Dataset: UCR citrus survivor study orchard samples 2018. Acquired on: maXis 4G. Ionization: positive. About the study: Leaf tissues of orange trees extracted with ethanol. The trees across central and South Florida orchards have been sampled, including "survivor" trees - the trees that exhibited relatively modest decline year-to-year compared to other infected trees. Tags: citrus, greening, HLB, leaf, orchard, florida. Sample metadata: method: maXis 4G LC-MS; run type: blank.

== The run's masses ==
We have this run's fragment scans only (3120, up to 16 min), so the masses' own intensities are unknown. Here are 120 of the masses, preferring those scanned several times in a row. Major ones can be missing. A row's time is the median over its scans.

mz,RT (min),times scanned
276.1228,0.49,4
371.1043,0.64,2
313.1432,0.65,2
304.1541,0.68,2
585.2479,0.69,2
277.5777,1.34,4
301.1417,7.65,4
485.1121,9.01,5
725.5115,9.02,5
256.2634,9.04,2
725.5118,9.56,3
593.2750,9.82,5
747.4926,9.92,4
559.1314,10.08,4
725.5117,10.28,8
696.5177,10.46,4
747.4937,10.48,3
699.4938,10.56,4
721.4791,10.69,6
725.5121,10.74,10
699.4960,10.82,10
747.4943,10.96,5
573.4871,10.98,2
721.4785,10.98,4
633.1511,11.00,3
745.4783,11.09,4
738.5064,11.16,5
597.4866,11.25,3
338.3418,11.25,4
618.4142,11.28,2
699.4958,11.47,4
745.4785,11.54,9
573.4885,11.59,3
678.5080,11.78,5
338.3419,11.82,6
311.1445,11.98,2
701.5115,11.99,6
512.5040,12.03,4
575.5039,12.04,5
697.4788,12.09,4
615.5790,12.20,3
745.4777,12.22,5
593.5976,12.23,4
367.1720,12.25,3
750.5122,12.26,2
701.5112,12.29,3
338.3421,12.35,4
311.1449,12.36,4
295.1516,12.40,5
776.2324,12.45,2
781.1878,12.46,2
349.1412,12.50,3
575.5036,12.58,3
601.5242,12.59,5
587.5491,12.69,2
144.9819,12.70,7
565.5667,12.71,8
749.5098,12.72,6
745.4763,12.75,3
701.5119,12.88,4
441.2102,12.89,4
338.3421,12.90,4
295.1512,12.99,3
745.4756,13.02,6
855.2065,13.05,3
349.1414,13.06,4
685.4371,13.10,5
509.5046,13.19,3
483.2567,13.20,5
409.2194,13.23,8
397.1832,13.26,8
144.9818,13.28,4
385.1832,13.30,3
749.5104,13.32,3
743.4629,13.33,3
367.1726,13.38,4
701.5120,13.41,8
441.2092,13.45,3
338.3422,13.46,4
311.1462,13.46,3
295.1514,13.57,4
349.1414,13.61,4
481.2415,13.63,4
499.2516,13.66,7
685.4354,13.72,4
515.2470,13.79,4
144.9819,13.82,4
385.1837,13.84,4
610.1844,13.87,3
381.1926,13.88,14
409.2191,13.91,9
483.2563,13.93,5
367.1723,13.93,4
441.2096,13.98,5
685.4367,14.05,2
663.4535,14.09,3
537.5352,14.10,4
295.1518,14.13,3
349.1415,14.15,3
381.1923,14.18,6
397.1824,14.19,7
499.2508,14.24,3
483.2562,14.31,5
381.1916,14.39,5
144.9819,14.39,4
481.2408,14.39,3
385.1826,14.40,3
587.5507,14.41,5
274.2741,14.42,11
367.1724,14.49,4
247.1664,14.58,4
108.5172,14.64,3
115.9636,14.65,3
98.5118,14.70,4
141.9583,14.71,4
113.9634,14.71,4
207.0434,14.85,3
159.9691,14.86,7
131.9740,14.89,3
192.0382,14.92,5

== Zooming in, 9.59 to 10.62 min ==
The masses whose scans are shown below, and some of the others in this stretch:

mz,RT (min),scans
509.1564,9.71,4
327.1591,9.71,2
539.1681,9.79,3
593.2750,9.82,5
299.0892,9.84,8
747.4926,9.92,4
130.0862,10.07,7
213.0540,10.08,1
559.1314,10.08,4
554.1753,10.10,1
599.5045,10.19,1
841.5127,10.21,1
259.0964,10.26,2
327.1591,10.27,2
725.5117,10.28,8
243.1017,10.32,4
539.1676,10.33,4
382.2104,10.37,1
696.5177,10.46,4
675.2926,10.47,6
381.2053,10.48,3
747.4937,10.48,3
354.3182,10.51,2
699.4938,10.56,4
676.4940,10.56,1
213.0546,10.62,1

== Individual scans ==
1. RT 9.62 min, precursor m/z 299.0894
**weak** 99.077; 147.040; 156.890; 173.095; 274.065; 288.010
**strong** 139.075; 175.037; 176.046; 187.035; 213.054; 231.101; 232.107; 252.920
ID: Tentative composition C15H16NaO5+.
Fragment ions:
- m/z 139.075 C8H11O2+
- m/z 173.095 C12H13O+
- m/z 175.037 C8H8NaO3+
- m/z 176.046 C10H8O3+•
- m/z 213.054 C13H9O3+
- m/z 231.101 C14H15O3+ (CHNaO2 lost)

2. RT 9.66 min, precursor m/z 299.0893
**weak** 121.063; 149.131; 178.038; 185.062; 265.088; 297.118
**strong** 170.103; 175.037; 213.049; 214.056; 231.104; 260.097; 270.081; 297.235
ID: Tentative composition C15H16NaO5+. This scan alone may not settle the call.

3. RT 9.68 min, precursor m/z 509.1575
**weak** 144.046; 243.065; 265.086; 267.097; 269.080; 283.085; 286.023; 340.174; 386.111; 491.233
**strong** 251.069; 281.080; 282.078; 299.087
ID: Likely formula C29H26O7 ([M+Na]+, ion C29H26NaO7+). This scan alone may not settle the call.
Fragment ions:
- m/z 251.069 C16H11O3+
- m/z 265.086 C17H13O3+
- m/z 269.080 C16H13O4+

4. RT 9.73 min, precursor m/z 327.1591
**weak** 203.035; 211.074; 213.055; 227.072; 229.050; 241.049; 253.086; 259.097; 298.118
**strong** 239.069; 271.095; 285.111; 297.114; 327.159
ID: Likely formula C20H22O4 ([M+H]+, ion C20H23O4+).
Fragment ions:
- m/z 211.074 C14H11O2+
- m/z 213.055 C13H9O3+
- m/z 229.050 C13H9O4+ (C7H14 lost)
- m/z 239.069 C15H11O3+ (C5H12O lost)
- m/z 241.049 C14H9O4+ (C6H14 lost)
- m/z 253.086 C16H13O3+ (C4H10O lost)
- m/z 259.097 C15H15O4+ (C5H8 lost)
- m/z 271.095 C16H15O4+ (C4H8 lost)
- m/z 285.111 C17H17O4+ (C3H6 lost)
- m/z 327.159 precursor
Possible structures for C20H22O4 [M+H]+ (probability):
- 0.29 Dentatin, C=CC(C)(C)c1c2c(c(OC)c3ccc(=O)oc13)C=CC(C)(C)O2
- 0.17 C=CC(C)(C)c1c(OC)c2c(c3ccc(=O)oc13)OC(C)(C)C=C2
- 0.54 other

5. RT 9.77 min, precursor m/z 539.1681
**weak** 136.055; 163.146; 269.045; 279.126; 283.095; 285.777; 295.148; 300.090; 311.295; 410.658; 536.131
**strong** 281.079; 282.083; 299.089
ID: The ion is C30H28NaO8+.
Fragment ions:
- m/z 281.079 C15H14NaO4+
- m/z 295.148 C23H19+
- m/z 299.089 C15H16NaO5+

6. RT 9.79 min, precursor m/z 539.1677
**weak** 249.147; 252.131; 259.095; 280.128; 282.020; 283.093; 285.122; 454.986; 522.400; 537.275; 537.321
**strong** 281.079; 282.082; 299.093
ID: The ion is C30H28NaO8+.
Fragment ions:
- m/z 281.079 C15H14NaO4+
- m/z 283.093 C15H16NaO4+

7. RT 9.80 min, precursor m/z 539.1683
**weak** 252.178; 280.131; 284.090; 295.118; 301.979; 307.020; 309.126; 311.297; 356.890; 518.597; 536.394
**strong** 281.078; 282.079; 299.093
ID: The ion is C30H28NaO8+.
Fragment ions:
- m/z 281.078 C15H14NaO4+
- m/z 295.118 C15H19O6+
- m/z 299.093 C17H15O5+
- m/z 307.020 C15H8NaO6+

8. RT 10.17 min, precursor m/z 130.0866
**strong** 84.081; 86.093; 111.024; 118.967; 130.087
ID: Likely formula C6H11NO2 ([M+H]+, ion C6H12NO2+).
Fragment ions:
- m/z 84.081 C5H10N+ (CH2O2 lost)
- m/z 130.087 precursor

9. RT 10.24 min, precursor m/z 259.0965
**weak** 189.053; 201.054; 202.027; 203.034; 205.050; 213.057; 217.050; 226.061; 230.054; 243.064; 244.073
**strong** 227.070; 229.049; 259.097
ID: The ion is C15H15O4+. Likely class: Coumarins and derivatives.
Fragment ions:
- m/z 201.054 C12H9O3+ (C3H6O lost)
- m/z 203.034 C11H7O4+ (C4H8 lost)
- m/z 205.050 C11H9O4+ (C4H6 lost)
- m/z 217.050 C12H9O4+ (C3H6 lost)
- m/z 227.070 C14H11O3+ (CH4O lost)
- m/z 229.049 C13H9O4+ (C2H6 lost)
- m/z 243.064 C14H11O4+ (CH4 lost)
- m/z 244.073 C14H12O4+•
- m/z 259.097 precursor

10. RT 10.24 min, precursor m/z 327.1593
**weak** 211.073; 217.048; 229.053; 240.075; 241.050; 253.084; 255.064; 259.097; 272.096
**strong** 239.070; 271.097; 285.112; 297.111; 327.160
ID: Likely formula C20H22O4 ([M+H]+, ion C20H23O4+).
Fragment ions:
- m/z 239.070 C15H11O3+ (C5H12O lost)
- m/z 241.050 C14H9O4+ (C6H14 lost)
- m/z 255.064 C15H11O4+ (C5H12 lost)
- m/z 259.097 C15H15O4+ (C5H8 lost)
- m/z 271.097 C16H15O4+ (C4H8 lost)
- m/z 285.112 C17H17O4+ (C3H6 lost)
- m/z 297.111 C18H17O4+ (C2H6 lost)
- m/z 327.160 precursor
Possible structures for C20H22O4 [M+H]+ (probability):
- 0.29 Dentatin, C=CC(C)(C)c1c2c(c(OC)c3ccc(=O)oc13)C=CC(C)(C)O2
- 0.17 C=CC(C)(C)c1c(OC)c2c(c3ccc(=O)oc13)OC(C)(C)C=C2
- 0.54 other

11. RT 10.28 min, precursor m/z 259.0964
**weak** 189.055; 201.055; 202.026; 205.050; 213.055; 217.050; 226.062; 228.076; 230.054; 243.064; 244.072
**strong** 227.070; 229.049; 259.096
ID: The ion is C15H15O4+. Likely class: Coumarins and derivatives.
Fragment ions:
- m/z 189.055 C11H9O3+ (C4H6O lost)
- m/z 201.055 C12H9O3+ (C3H6O lost)
- m/z 205.050 C11H9O4+ (C4H6 lost)
- m/z 213.055 C13H9O3+ (C2H6O lost)
- m/z 217.050 C12H9O4+ (C3H6 lost)
- m/z 227.070 C14H11O3+ (CH4O lost)
- m/z 229.049 C13H9O4+ (C2H6 lost)
- m/z 243.064 C14H11O4+ (CH4 lost)
- m/z 244.072 C14H12O4+•
- m/z 259.096 precursor

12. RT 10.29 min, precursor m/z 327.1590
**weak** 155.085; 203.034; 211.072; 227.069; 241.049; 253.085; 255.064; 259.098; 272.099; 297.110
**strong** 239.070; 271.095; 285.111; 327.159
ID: Likely formula C20H22O4 ([M+H]+, ion C20H23O4+).
Fragment ions:
- m/z 155.085 C12H11+
- m/z 203.034 C11H7O4+
- m/z 239.070 C15H11O3+ (C5H12O lost)
- m/z 241.049 C14H9O4+ (C6H14 lost)
- m/z 253.085 C16H13O3+ (C4H10O lost)
- m/z 255.064 C15H11O4+ (C5H12 lost)
- m/z 271.095 C16H15O4+ (C4H8 lost)
- m/z 285.111 C17H17O4+ (C3H6 lost)
- m/z 327.159 precursor
Possible structures for C20H22O4 [M+H]+ (probability):
- 0.29 Dentatin, C=CC(C)(C)c1c2c(c(OC)c3ccc(=O)oc13)C=CC(C)(C)O2
- 0.17 C=CC(C)(C)c1c(OC)c2c(c3ccc(=O)oc13)OC(C)(C)C=C2
- 0.54 other

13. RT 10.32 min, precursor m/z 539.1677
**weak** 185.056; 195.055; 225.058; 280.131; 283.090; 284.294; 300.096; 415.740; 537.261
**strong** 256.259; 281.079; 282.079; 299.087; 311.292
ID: The ion is C30H28NaO8+.

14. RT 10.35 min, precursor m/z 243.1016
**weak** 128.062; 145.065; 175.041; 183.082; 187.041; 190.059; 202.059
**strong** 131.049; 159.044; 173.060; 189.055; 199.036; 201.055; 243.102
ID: The ion is C15H15O3+. Likely class: Coumarins and derivatives.
Fragment ions:
- m/z 128.062 C10H8+•
- m/z 131.049 C9H7O+
- m/z 145.065 C10H9O+ (C5H6O2 lost)
- m/z 159.044 C10H7O2+ (C5H8O lost)
- m/z 173.060 C11H9O2+ (C4H6O lost)
- m/z 189.055 C11H9O3+ (C4H6 lost)
- m/z 201.055 C12H9O3+ (C3H6 lost)
- m/z 243.102 precursor

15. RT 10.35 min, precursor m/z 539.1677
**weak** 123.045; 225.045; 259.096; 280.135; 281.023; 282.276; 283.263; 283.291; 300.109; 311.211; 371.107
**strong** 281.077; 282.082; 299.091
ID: The ion is C30H28NaO8+.
Fragment ions:
- m/z 123.045 C7H7O2+
- m/z 259.096 C15H15O4+
- m/z 281.077 C15H14NaO4+
- m/z 299.091 C17H15O5+
- m/z 371.107 C27H15O2+

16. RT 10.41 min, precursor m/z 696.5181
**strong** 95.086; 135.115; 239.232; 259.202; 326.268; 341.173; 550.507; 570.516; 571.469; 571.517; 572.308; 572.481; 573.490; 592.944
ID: No formula scored well. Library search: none.

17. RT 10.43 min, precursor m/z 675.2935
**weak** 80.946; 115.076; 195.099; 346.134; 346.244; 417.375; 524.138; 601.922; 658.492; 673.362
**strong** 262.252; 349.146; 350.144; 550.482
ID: Tentative composition C40H44NaO8+. This ion alone may not settle the call.

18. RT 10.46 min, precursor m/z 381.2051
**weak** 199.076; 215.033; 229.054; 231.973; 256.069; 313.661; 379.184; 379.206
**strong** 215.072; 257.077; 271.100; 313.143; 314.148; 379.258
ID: Likely formula C24H28O4 ([M+H]+, ion C24H29O4+). This scan alone may not settle the call.
Fragment ions:
- m/z 199.076 C13H11O2+
- m/z 215.033 C12H7O4+
- m/z 313.143 C19H21O4+ (C5H8 lost)

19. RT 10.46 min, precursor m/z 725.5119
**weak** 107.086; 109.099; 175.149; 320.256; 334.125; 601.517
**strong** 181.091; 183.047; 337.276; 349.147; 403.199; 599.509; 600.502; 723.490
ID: The ion is C41H74O8P+.

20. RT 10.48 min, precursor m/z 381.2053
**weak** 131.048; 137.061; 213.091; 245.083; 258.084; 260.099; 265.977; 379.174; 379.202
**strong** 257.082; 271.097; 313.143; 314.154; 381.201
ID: Likely formula C24H28O4 ([M+H]+, ion C24H29O4+). Likely class: Coumarins and derivatives. This scan alone may not settle the call.
Fragment ions:
- m/z 213.091 C14H13O2+
- m/z 271.097 C16H15O4+
- m/z 313.143 C19H21O4+ (C5H8 lost)
Possible structures for C24H28O4 [M+H]+ (probability):
- 0.39 Ponfolin, C=CC(C)(C)Oc1c2c(c(C(C)(C)C=C)c3oc(=O)ccc13)OC(C)(C)C=C2
- 0.05 Clausarin, C=CC(C)(C)c1cc2c(O)c3c(c(C(C)(C)C=C)c2oc1=O)OC(C)(C)C=C3
- 0.56 other

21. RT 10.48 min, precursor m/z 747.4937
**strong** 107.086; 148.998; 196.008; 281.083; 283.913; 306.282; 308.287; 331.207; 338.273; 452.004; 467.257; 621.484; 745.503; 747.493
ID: The ion is C41H73NaO8P+. This ion alone may not settle the call.

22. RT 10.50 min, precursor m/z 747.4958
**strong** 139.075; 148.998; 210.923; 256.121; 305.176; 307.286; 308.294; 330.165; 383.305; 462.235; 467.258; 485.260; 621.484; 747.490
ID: The ion is C41H73NaO8P+. This ion alone may not settle the call.

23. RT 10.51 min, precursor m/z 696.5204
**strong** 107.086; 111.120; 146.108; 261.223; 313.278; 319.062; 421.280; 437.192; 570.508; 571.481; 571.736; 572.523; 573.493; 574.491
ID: Tentative composition C43H70NO6+.

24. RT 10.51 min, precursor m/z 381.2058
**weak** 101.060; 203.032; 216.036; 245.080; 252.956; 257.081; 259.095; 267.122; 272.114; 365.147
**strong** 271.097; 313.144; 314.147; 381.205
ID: Tentative composition C24H29O4+.
Fragment ions:
- m/z 245.080 C14H13O4+
- m/z 257.081 C15H13O4+
- m/z 271.097 C16H15O4+
- m/z 313.144 C19H21O4+ (C5H8 lost)
- m/z 381.205 precursor
Possible structures for C24H28O4 [M+H]+ (probability):
- 0.13 Ponfolin, C=CC(C)(C)Oc1c2c(c(C(C)(C)C=C)c3oc(=O)ccc13)OC(C)(C)C=C2
- 0.04 Kinocoumarin, C=CC(C)(C)C1=Cc2c(c(C(C)(C)C=C)c3oc(=O)ccc3c2O)OC1(C)C
- 0.83 other

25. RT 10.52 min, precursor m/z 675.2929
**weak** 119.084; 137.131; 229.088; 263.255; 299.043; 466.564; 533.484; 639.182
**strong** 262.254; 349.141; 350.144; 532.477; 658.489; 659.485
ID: Tentative composition C40H44NaO8+. This ion alone may not settle the call.
Fragment ions:
- m/z 349.141 C20H22NaO4+

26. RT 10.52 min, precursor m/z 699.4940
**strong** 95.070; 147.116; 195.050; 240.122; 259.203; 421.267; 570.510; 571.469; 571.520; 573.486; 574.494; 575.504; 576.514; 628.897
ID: Tentative composition C39H72O8P+. This scan alone may not settle the call.

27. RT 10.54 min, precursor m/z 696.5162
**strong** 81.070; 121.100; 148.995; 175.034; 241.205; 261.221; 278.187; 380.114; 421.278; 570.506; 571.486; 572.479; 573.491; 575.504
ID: Low-mass fragments fit 121.100 C9H13+, 81.070 C6H9+. No formula scored well. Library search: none.

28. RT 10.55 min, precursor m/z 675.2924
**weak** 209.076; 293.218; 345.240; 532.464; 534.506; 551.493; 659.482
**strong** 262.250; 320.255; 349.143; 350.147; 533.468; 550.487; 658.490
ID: Tentative composition C40H44NaO8+. This ion alone may not settle the call.

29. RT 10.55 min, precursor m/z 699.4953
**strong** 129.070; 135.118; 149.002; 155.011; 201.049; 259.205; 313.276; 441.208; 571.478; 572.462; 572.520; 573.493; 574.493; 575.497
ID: The ion is C39H72O8P+. This scan alone may not settle the call.

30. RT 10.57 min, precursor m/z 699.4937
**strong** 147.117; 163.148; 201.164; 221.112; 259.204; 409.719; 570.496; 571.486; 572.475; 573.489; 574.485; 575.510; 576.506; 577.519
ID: Tentative composition C39H72O8P+. Likely class: Glycerophospholipids.
Fragment ions:
- m/z 147.117 C11H15+
- m/z 163.148 C12H19+
- m/z 201.164 C15H21+
- m/z 571.486 C34H68O4P+
- m/z 573.489 C37H65O4+
- m/z 577.519 C37H69O4+
Possible structures for C39H71O8P [M+H]+ (probability):
- 0.10 CCCCC=CCC=CCCCCCCCC(=O)OC(COC(=O)CCCCCCCC=CCCCCCCC)COP(=O)(O)OCC
- 0.08 CCC=CCC=CCC=CCCCCCCCC(=O)OC(COC(=O)CCCCCCCCCCCCCCC)COP(=O)(O)OCC
- 0.07 CCCCCC=CCC=CCCCCCCCC(=O)OC(COC(=O)CCCCCCCC=CCCCCCC)COP(=O)(O)OCC
- 0.06 CCCC=CCC=CCCCCCCCC(=O)OC(COC(=O)CCCCCCCC=CCCCCCCCC)COP(=O)(O)OCC
- 0.05 CCCCCC=CCCCCCCCC(=O)OCC(COP(=O)(O)OCC)OC(=O)CCCCCCCC=CCC=CCCCCCC
- 0.64 other

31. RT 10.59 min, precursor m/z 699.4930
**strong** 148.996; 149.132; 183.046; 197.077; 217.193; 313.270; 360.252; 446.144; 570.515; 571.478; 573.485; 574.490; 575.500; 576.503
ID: The ion is C39H72O8P+. This scan alone may not settle the call.

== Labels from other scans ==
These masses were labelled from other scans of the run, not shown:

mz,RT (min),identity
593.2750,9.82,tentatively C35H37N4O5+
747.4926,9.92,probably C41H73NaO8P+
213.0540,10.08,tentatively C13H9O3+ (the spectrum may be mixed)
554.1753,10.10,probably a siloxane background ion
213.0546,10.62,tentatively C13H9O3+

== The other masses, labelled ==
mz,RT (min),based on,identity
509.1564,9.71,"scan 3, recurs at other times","probably C29H26O7 [M+Na]+ (perhaps background, or a peak's tail)"
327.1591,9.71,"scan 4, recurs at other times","probably C20H22O4 [M+H]+ (perhaps background, or a peak's tail)"
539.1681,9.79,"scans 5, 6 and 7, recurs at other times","C30H28NaO8+ (perhaps background, or a peak's tail)"
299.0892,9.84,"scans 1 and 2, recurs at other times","tentatively C15H16NaO5+ (perhaps background, or a peak's tail)"
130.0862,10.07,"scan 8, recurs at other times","probably C6H11NO2 [M+H]+ (perhaps background, or a peak's tail)"
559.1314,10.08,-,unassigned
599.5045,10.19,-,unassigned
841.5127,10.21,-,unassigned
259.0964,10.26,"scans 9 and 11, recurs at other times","C15H15O4+ (perhaps background, or a peak's tail)"
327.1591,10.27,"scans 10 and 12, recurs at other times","probably C20H22O4 [M+H]+ (perhaps background, or a peak's tail)"
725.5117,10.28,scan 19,probably C41H74O8P+
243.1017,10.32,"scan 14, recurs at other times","C15H15O3+ (perhaps background, or a peak's tail)"
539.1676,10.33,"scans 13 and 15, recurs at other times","C30H28NaO8+ (perhaps background, or a peak's tail)"
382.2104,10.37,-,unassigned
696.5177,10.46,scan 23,tentatively C43H70NO6+
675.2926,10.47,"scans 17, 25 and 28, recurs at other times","tentatively C40H44NaO8+ (perhaps background, or a peak's tail)"
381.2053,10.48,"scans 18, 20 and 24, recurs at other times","probably C24H28O4 [M+H]+ (perhaps background, or a peak's tail)"
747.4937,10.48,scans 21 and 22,probably C41H73NaO8P+
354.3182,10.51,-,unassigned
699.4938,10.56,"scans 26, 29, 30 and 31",tentatively C39H72O8P+
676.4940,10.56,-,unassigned